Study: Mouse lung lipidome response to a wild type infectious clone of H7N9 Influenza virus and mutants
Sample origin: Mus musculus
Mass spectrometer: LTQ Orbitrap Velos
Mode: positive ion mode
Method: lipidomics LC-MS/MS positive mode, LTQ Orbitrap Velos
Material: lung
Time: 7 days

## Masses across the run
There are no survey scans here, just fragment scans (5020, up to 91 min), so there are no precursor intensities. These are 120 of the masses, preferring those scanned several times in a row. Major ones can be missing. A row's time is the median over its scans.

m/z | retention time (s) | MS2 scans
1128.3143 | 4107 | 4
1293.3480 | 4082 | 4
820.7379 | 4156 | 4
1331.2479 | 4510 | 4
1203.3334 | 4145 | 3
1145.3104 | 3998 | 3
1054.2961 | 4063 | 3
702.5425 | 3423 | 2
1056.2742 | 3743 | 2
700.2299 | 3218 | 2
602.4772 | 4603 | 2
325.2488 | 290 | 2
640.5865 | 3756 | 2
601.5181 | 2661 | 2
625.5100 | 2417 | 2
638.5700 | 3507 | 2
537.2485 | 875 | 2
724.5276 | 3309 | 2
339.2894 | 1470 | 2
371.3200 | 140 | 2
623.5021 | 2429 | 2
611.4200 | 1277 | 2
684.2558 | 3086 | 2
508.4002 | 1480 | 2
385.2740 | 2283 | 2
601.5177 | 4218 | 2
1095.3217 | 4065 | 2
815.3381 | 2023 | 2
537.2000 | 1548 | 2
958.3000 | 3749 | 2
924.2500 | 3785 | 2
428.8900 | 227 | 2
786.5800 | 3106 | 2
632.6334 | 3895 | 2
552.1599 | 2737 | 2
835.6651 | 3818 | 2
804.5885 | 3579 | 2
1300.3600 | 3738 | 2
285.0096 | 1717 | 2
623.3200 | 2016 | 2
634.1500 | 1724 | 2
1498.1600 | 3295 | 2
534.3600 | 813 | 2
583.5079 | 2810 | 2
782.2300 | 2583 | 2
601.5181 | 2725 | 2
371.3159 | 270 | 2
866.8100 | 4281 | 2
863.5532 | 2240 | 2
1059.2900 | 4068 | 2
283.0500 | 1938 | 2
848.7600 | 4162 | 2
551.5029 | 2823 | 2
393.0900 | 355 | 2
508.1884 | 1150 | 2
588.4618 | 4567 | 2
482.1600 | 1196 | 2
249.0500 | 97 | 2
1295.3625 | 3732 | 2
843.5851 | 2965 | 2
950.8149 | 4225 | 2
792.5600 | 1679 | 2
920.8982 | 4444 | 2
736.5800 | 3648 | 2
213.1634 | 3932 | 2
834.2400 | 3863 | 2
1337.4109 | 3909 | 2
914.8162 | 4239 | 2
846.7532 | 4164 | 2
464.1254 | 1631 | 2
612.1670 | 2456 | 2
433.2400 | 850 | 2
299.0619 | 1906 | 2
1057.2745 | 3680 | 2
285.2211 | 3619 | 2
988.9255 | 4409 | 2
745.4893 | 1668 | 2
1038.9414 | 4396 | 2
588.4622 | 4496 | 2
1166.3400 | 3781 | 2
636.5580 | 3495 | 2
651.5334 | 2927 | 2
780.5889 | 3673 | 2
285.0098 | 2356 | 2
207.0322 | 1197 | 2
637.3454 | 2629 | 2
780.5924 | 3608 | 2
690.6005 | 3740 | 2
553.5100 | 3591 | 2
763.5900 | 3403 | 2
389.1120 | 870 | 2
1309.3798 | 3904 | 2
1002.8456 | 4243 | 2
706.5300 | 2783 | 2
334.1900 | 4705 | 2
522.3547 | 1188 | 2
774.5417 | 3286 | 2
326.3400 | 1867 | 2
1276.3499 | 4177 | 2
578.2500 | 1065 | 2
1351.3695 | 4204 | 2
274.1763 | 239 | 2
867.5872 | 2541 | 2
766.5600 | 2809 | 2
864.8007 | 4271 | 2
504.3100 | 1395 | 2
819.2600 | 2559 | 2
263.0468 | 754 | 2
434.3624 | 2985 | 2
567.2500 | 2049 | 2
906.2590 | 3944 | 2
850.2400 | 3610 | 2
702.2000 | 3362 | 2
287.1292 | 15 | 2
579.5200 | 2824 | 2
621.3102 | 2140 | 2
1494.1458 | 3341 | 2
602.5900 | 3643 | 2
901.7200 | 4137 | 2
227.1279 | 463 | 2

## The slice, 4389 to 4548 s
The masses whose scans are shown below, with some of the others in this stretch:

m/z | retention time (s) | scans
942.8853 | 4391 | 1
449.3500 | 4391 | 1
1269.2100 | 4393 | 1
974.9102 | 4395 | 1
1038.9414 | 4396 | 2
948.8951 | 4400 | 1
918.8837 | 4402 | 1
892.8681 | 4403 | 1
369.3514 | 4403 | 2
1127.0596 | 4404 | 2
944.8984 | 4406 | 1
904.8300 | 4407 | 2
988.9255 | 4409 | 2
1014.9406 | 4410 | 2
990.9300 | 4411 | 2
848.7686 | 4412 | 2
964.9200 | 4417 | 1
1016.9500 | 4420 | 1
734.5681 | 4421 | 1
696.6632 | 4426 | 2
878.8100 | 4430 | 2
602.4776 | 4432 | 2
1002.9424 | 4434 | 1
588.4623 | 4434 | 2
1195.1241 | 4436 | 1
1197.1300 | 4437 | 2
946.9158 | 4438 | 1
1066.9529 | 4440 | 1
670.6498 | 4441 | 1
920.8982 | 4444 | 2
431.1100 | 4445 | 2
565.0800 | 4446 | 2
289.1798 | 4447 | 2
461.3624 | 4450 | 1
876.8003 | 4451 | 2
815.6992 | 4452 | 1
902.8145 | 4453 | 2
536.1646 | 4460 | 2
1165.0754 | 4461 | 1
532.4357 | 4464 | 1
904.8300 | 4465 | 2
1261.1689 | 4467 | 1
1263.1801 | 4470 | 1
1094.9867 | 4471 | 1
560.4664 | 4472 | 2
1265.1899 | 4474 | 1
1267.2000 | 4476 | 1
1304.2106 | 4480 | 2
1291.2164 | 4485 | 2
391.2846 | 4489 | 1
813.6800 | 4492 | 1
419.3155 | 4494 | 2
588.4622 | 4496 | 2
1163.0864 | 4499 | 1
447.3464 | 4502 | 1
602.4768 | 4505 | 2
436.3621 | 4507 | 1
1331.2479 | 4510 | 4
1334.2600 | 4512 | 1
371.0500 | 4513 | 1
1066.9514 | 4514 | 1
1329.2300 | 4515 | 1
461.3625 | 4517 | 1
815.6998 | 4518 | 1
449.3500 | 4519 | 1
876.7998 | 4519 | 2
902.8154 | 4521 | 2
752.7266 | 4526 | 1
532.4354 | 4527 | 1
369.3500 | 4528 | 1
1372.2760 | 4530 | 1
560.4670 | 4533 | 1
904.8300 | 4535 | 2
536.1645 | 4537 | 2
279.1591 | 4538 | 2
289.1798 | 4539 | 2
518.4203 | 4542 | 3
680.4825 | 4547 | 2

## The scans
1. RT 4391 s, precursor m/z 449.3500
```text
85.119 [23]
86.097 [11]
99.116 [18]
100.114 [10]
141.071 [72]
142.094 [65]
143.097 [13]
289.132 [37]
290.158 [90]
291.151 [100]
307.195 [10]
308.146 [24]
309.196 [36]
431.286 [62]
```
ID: Low-mass fragments fit 99.116 C7H15+, 86.097 C5H12N+. Formula: undetermined. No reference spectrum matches.

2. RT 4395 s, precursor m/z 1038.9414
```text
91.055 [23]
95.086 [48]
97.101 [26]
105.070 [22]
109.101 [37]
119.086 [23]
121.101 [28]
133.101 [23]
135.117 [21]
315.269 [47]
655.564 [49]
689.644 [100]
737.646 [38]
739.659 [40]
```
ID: Likely formula C67H120O6 ([M+NH4]+, ion C67H124NO6+). Likely class: Glycerolipids.
Peaks: 739.659: C49H87O4+; 737.646: C49H85O4+; 689.644: C45H85O4+; 655.564: C43H75O4+; 315.269: C22H35O+; 135.117: C10H15+; 133.101: C10H13+; 121.101: C9H13+; 119.086: C9H11+; 109.101: C8H13+; 105.070: C8H9+; 97.101: C7H13+; 95.086: C7H11+; 91.055: C7H7+

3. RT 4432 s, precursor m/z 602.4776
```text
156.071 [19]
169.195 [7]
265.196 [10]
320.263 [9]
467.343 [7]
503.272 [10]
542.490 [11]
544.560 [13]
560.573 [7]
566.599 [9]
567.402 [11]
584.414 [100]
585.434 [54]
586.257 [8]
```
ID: Best ion formula, uncertain: C37H64NO5+. This scan alone may not settle the call.

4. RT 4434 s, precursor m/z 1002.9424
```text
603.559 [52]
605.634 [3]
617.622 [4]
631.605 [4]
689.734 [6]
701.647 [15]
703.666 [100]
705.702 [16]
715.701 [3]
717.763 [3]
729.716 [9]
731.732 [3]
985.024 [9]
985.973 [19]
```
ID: Best ion formula, uncertain: C64H124NO6+.

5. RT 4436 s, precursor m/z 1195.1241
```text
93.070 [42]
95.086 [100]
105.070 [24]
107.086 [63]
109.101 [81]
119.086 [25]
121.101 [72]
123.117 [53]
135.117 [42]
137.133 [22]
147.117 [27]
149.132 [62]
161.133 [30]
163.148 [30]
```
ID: Low-mass fragments fit 163.148 C12H19+, 161.133 C12H17+, 149.132 C11H17+, 147.117 C11H15+, 137.133 C10H17+, 135.117 C10H15+, 123.117 C9H15+, 121.101 C9H13+, 119.086 C9H11+, 109.101 C8H13+, 107.086 C8H11+, 105.070 C8H9+, 95.086 C7H11+, 93.070 C7H9+. Formula: undetermined. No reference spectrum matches.

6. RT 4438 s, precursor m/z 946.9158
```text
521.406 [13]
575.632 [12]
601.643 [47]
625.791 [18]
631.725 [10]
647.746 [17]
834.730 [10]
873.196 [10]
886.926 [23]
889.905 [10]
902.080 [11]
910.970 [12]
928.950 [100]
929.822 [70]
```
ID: Best ion formula, uncertain: C61H120NO5+. This scan alone may not settle the call.

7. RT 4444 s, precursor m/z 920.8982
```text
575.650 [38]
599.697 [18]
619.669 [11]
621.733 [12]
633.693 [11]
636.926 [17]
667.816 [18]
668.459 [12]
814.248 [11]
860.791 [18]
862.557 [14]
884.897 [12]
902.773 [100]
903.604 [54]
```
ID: Best ion formula, uncertain: C59H118NO5+. This scan alone may not settle the call.

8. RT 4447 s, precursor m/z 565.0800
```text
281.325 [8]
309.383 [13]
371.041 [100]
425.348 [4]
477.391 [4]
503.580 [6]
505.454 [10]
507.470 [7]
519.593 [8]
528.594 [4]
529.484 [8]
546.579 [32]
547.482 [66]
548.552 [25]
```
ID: Best ion formula, uncertain: C16H27N2O16P2+. This scan alone may not settle the call.

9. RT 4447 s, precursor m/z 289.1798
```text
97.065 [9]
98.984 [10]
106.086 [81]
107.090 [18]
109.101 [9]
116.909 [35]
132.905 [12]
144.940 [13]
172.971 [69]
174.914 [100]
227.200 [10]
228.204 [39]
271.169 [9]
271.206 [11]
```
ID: Best ion formula, uncertain: C18H25O3+. This scan alone may not settle the call. Some main peaks are unassigned, so the spectrum may be mixed.

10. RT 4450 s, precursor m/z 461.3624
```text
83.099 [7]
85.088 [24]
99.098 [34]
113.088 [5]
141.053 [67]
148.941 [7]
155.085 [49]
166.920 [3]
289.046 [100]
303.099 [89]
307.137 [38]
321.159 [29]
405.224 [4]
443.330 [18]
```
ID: Composition C29H49O4+; not identified further. This scan alone may not settle the call. Some main peaks are unassigned, so the spectrum may be mixed.

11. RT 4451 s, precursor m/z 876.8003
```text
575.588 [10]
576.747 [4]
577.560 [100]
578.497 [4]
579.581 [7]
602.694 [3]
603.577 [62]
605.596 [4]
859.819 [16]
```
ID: Best ion formula, uncertain: C55H106NO6+. This scan alone may not settle the call.

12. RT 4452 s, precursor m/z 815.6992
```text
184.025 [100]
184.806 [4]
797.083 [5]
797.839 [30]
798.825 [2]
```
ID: Best ion formula, uncertain: C47H96N2O6P+.

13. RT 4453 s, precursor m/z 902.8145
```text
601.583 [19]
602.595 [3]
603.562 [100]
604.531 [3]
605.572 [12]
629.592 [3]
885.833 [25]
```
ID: Best ion formula, uncertain: C57H108NO6+. This scan alone may not settle the call.

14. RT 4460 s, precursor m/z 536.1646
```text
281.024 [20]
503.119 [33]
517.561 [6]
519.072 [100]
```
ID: Likely siloxane background ion. This scan alone may not settle the call.

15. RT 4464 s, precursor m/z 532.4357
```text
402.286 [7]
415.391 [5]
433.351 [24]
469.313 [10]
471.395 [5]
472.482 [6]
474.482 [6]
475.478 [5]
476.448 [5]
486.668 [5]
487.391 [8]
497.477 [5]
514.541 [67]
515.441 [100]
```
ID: Best ion formula, uncertain: C33H58NO4+. Some main peaks are unassigned, so the spectrum may be mixed.

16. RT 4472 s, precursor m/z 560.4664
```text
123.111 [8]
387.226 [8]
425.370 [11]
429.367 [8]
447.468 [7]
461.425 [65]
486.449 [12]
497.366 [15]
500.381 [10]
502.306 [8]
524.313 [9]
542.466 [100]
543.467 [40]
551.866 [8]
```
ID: Best ion formula, uncertain: C35H62NO4+.

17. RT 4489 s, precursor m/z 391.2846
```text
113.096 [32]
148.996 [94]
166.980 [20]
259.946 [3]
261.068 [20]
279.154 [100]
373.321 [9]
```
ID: Best ion formula, uncertain: C24H39O4+. This scan alone may not settle the call. Some main peaks are unassigned, so the spectrum may be mixed.

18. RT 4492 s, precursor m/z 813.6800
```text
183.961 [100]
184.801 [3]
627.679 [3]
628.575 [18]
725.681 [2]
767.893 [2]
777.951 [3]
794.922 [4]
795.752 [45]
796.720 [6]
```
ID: Best ion formula, uncertain: C47H94N2O6P+. This scan alone may not settle the call. Some main peaks are unassigned, so the spectrum may be mixed.

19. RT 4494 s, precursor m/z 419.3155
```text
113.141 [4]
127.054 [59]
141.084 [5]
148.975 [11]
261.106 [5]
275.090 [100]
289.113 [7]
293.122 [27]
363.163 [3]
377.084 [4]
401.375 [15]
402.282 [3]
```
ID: Composition C26H43O4+; not identified further. This scan alone may not settle the call. Some main peaks are unassigned, so the spectrum may be mixed.

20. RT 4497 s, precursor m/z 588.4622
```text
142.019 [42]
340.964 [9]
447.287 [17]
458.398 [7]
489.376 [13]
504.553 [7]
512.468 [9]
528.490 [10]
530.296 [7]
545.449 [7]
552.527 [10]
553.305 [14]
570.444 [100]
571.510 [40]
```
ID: Best ion formula, uncertain: C36H62NO5+.

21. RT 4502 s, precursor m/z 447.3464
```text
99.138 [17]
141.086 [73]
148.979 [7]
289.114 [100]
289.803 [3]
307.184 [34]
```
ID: Best ion formula, uncertain: C28H47O4+. Some main peaks are unassigned, so the spectrum may be mixed.

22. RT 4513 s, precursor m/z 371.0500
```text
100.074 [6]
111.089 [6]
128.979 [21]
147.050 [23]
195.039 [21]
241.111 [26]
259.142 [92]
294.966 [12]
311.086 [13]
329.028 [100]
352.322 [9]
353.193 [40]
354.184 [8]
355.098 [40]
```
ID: Best ion formula, uncertain: C17H16BrN4O+. Some main peaks are unassigned, so the spectrum may be mixed.

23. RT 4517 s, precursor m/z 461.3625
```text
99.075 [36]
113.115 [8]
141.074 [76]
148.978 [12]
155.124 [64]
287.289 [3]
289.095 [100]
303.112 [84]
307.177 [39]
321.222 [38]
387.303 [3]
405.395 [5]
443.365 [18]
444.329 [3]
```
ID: Composition C29H49O4+; not identified further. This scan alone may not settle the call. Some main peaks are unassigned, so the spectrum may be mixed.

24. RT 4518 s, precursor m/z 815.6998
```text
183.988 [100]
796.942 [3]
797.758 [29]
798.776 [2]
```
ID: Best ion formula, uncertain: C47H96N2O6P+.

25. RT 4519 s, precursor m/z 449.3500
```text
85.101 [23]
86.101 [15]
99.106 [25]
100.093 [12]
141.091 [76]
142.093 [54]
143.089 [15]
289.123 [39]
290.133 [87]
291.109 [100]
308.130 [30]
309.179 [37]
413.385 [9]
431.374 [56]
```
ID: Low-mass fragments fit 141.091 C8H13O2+, 85.101 C6H13+. Formula: undetermined. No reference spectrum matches.

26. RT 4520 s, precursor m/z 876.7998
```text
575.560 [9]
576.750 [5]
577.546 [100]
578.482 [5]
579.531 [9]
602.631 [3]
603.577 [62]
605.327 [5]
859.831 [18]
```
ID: Composition C55H106NO6+; not identified further. Likely class: Glycerolipids. This scan alone may not settle the call.

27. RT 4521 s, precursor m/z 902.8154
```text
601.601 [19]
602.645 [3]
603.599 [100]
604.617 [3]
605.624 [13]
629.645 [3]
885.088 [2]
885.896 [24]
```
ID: Best ion formula, uncertain: C57H108NO6+. This scan alone may not settle the call.

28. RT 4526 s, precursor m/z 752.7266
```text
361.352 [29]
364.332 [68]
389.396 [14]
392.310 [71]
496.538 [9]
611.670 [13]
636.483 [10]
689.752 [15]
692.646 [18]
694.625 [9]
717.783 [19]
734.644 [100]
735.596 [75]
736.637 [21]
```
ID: Best ion formula, uncertain: C51H94NO2+.

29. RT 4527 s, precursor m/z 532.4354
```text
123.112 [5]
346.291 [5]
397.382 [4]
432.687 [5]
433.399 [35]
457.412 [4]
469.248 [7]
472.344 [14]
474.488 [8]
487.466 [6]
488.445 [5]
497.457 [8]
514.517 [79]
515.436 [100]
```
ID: Best ion formula, uncertain: C33H58NO4+.

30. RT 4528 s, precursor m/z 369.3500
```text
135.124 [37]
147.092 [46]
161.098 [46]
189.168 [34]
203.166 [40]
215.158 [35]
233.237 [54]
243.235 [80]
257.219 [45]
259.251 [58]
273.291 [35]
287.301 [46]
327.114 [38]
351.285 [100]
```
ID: Best ion formula, uncertain: C27H45+. This scan alone may not settle the call. Some main peaks are unassigned, so the spectrum may be mixed.

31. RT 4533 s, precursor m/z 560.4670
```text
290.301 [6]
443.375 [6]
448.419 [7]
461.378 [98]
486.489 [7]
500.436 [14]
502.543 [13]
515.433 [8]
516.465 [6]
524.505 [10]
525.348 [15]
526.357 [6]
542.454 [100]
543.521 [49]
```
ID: Best ion formula, uncertain: C35H62NO4+.

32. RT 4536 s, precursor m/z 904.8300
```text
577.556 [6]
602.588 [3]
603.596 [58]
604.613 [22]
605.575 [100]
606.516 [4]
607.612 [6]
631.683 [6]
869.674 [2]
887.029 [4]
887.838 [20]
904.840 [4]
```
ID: Composition C57H110NO6+; not identified further. Likely class: Glycerolipids. This scan alone may not settle the call.
Peaks: 904.840: C57H110NO6+ (precursor); 577.556: C38H73O3+

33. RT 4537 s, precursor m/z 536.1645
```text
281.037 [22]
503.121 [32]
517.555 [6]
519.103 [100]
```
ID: Likely siloxane background ion. This scan alone may not settle the call.

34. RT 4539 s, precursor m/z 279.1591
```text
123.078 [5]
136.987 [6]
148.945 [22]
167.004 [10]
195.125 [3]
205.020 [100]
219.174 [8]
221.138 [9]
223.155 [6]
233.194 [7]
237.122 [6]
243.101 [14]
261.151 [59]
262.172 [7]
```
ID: Composition C16H23O4+; not identified further. This scan alone may not settle the call. Some main peaks are unassigned, so the spectrum may be mixed.

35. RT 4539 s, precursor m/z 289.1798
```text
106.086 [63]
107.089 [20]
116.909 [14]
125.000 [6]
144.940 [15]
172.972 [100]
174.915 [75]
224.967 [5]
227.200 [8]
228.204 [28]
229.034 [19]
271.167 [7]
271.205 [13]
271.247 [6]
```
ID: Best ion formula, uncertain: C18H25O3+. This spectrum alone may not be enough to confirm it. Some main peaks are unassigned, so the spectrum may be mixed.

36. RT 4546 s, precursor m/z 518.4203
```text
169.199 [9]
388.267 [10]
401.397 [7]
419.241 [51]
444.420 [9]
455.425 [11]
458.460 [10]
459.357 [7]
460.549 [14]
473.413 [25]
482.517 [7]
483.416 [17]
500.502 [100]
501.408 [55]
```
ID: Best ion formula, uncertain: C32H56NO4+. This scan alone may not settle the call. Some main peaks are unassigned, so the spectrum may be mixed.

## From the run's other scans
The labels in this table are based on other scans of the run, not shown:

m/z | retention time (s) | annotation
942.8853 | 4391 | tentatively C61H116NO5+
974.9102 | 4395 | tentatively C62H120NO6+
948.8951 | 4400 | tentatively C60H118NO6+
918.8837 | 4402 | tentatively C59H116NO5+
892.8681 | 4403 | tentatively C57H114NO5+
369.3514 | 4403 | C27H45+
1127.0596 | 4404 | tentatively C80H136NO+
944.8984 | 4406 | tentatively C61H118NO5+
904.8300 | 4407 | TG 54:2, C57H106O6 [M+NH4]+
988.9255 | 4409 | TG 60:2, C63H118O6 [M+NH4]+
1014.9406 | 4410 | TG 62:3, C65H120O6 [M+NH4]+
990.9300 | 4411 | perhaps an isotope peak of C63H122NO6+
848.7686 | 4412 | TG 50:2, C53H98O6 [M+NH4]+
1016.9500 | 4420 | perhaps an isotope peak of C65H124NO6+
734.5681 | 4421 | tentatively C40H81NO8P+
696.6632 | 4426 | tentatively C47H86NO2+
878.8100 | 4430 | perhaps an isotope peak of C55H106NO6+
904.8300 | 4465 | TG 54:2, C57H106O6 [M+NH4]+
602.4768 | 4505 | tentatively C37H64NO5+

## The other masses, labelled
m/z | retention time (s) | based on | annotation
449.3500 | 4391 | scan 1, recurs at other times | unassigned (perhaps background, or a peak's tail)
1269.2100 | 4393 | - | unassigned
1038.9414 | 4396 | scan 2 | probably C67H120O6 [M+NH4]+
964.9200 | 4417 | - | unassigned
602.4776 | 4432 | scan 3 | tentatively C37H64NO5+
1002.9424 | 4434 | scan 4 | tentatively C64H124NO6+
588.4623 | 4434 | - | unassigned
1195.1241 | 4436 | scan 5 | unassigned
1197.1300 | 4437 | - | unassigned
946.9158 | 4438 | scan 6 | tentatively C61H120NO5+
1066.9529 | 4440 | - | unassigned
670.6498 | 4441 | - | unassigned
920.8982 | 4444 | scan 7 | tentatively C59H118NO5+
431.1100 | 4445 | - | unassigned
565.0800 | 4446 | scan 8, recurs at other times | tentatively C16H27N2O16P2+ (perhaps background, or a peak's tail)
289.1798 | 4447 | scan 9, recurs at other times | tentatively C18H25O3+ (the spectrum may be mixed) (perhaps background, or a peak's tail)
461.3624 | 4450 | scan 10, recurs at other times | probably C29H49O4+ (the spectrum may be mixed) (perhaps background, or a peak's tail)
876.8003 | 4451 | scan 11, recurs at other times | tentatively C55H106NO6+ (perhaps background, or a peak's tail)
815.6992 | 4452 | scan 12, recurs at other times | tentatively C47H96N2O6P+ (perhaps background, or a peak's tail)
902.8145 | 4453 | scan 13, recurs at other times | tentatively C57H108NO6+ (perhaps background, or a peak's tail)
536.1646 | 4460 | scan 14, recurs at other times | probably a siloxane background ion (perhaps background, or a peak's tail)
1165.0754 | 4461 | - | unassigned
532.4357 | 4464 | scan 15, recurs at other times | tentatively C33H58NO4+ (the spectrum may be mixed) (perhaps background, or a peak's tail)
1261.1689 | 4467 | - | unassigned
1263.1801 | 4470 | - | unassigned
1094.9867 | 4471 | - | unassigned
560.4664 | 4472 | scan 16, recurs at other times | tentatively C35H62NO4+ (perhaps background, or a peak's tail)
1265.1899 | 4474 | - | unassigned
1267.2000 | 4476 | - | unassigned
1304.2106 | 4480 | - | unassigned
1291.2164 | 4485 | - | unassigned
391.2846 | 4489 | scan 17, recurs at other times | tentatively C24H39O4+ (the spectrum may be mixed) (perhaps background, or a peak's tail)
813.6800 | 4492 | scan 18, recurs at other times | tentatively C47H94N2O6P+ (the spectrum may be mixed) (perhaps background, or a peak's tail)
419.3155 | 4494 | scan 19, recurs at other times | probably C26H43O4+ (the spectrum may be mixed) (perhaps background, or a peak's tail)
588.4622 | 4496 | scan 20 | tentatively C36H62NO5+
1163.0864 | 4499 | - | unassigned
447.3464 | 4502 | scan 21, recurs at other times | tentatively C28H47O4+ (the spectrum may be mixed) (perhaps background, or a peak's tail)
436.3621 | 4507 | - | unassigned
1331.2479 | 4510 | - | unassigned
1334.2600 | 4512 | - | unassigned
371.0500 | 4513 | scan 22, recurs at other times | tentatively C17H16BrN4O+ (the spectrum may be mixed) (perhaps background, or a peak's tail)
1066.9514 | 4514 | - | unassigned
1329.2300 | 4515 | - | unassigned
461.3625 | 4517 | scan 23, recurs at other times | probably C29H49O4+ (the spectrum may be mixed) (perhaps background, or a peak's tail)
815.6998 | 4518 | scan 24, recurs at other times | tentatively C47H96N2O6P+ (perhaps background, or a peak's tail)
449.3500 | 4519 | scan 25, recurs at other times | unassigned (perhaps background, or a peak's tail)
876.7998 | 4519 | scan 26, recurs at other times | probably C55H106NO6+ (perhaps background, or a peak's tail)
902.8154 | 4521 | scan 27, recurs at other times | tentatively C57H108NO6+ (perhaps background, or a peak's tail)
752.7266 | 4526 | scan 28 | tentatively C51H94NO2+
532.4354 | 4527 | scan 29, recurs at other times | tentatively C33H58NO4+ (perhaps background, or a peak's tail)
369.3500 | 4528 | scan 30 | tentatively C27H45+ (the spectrum may be mixed)
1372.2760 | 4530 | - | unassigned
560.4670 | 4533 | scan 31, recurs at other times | tentatively C35H62NO4+ (perhaps background, or a peak's tail)
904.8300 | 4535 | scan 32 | probably C57H110NO6+
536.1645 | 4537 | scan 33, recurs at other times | probably a siloxane background ion (perhaps background, or a peak's tail)
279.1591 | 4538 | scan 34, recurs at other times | probably C16H23O4+ (the spectrum may be mixed) (perhaps background, or a peak's tail)
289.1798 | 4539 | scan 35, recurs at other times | tentatively C18H25O3+ (the spectrum may be mixed) (perhaps background, or a peak's tail)
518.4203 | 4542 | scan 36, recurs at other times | tentatively C32H56NO4+ (the spectrum may be mixed) (perhaps background, or a peak's tail)
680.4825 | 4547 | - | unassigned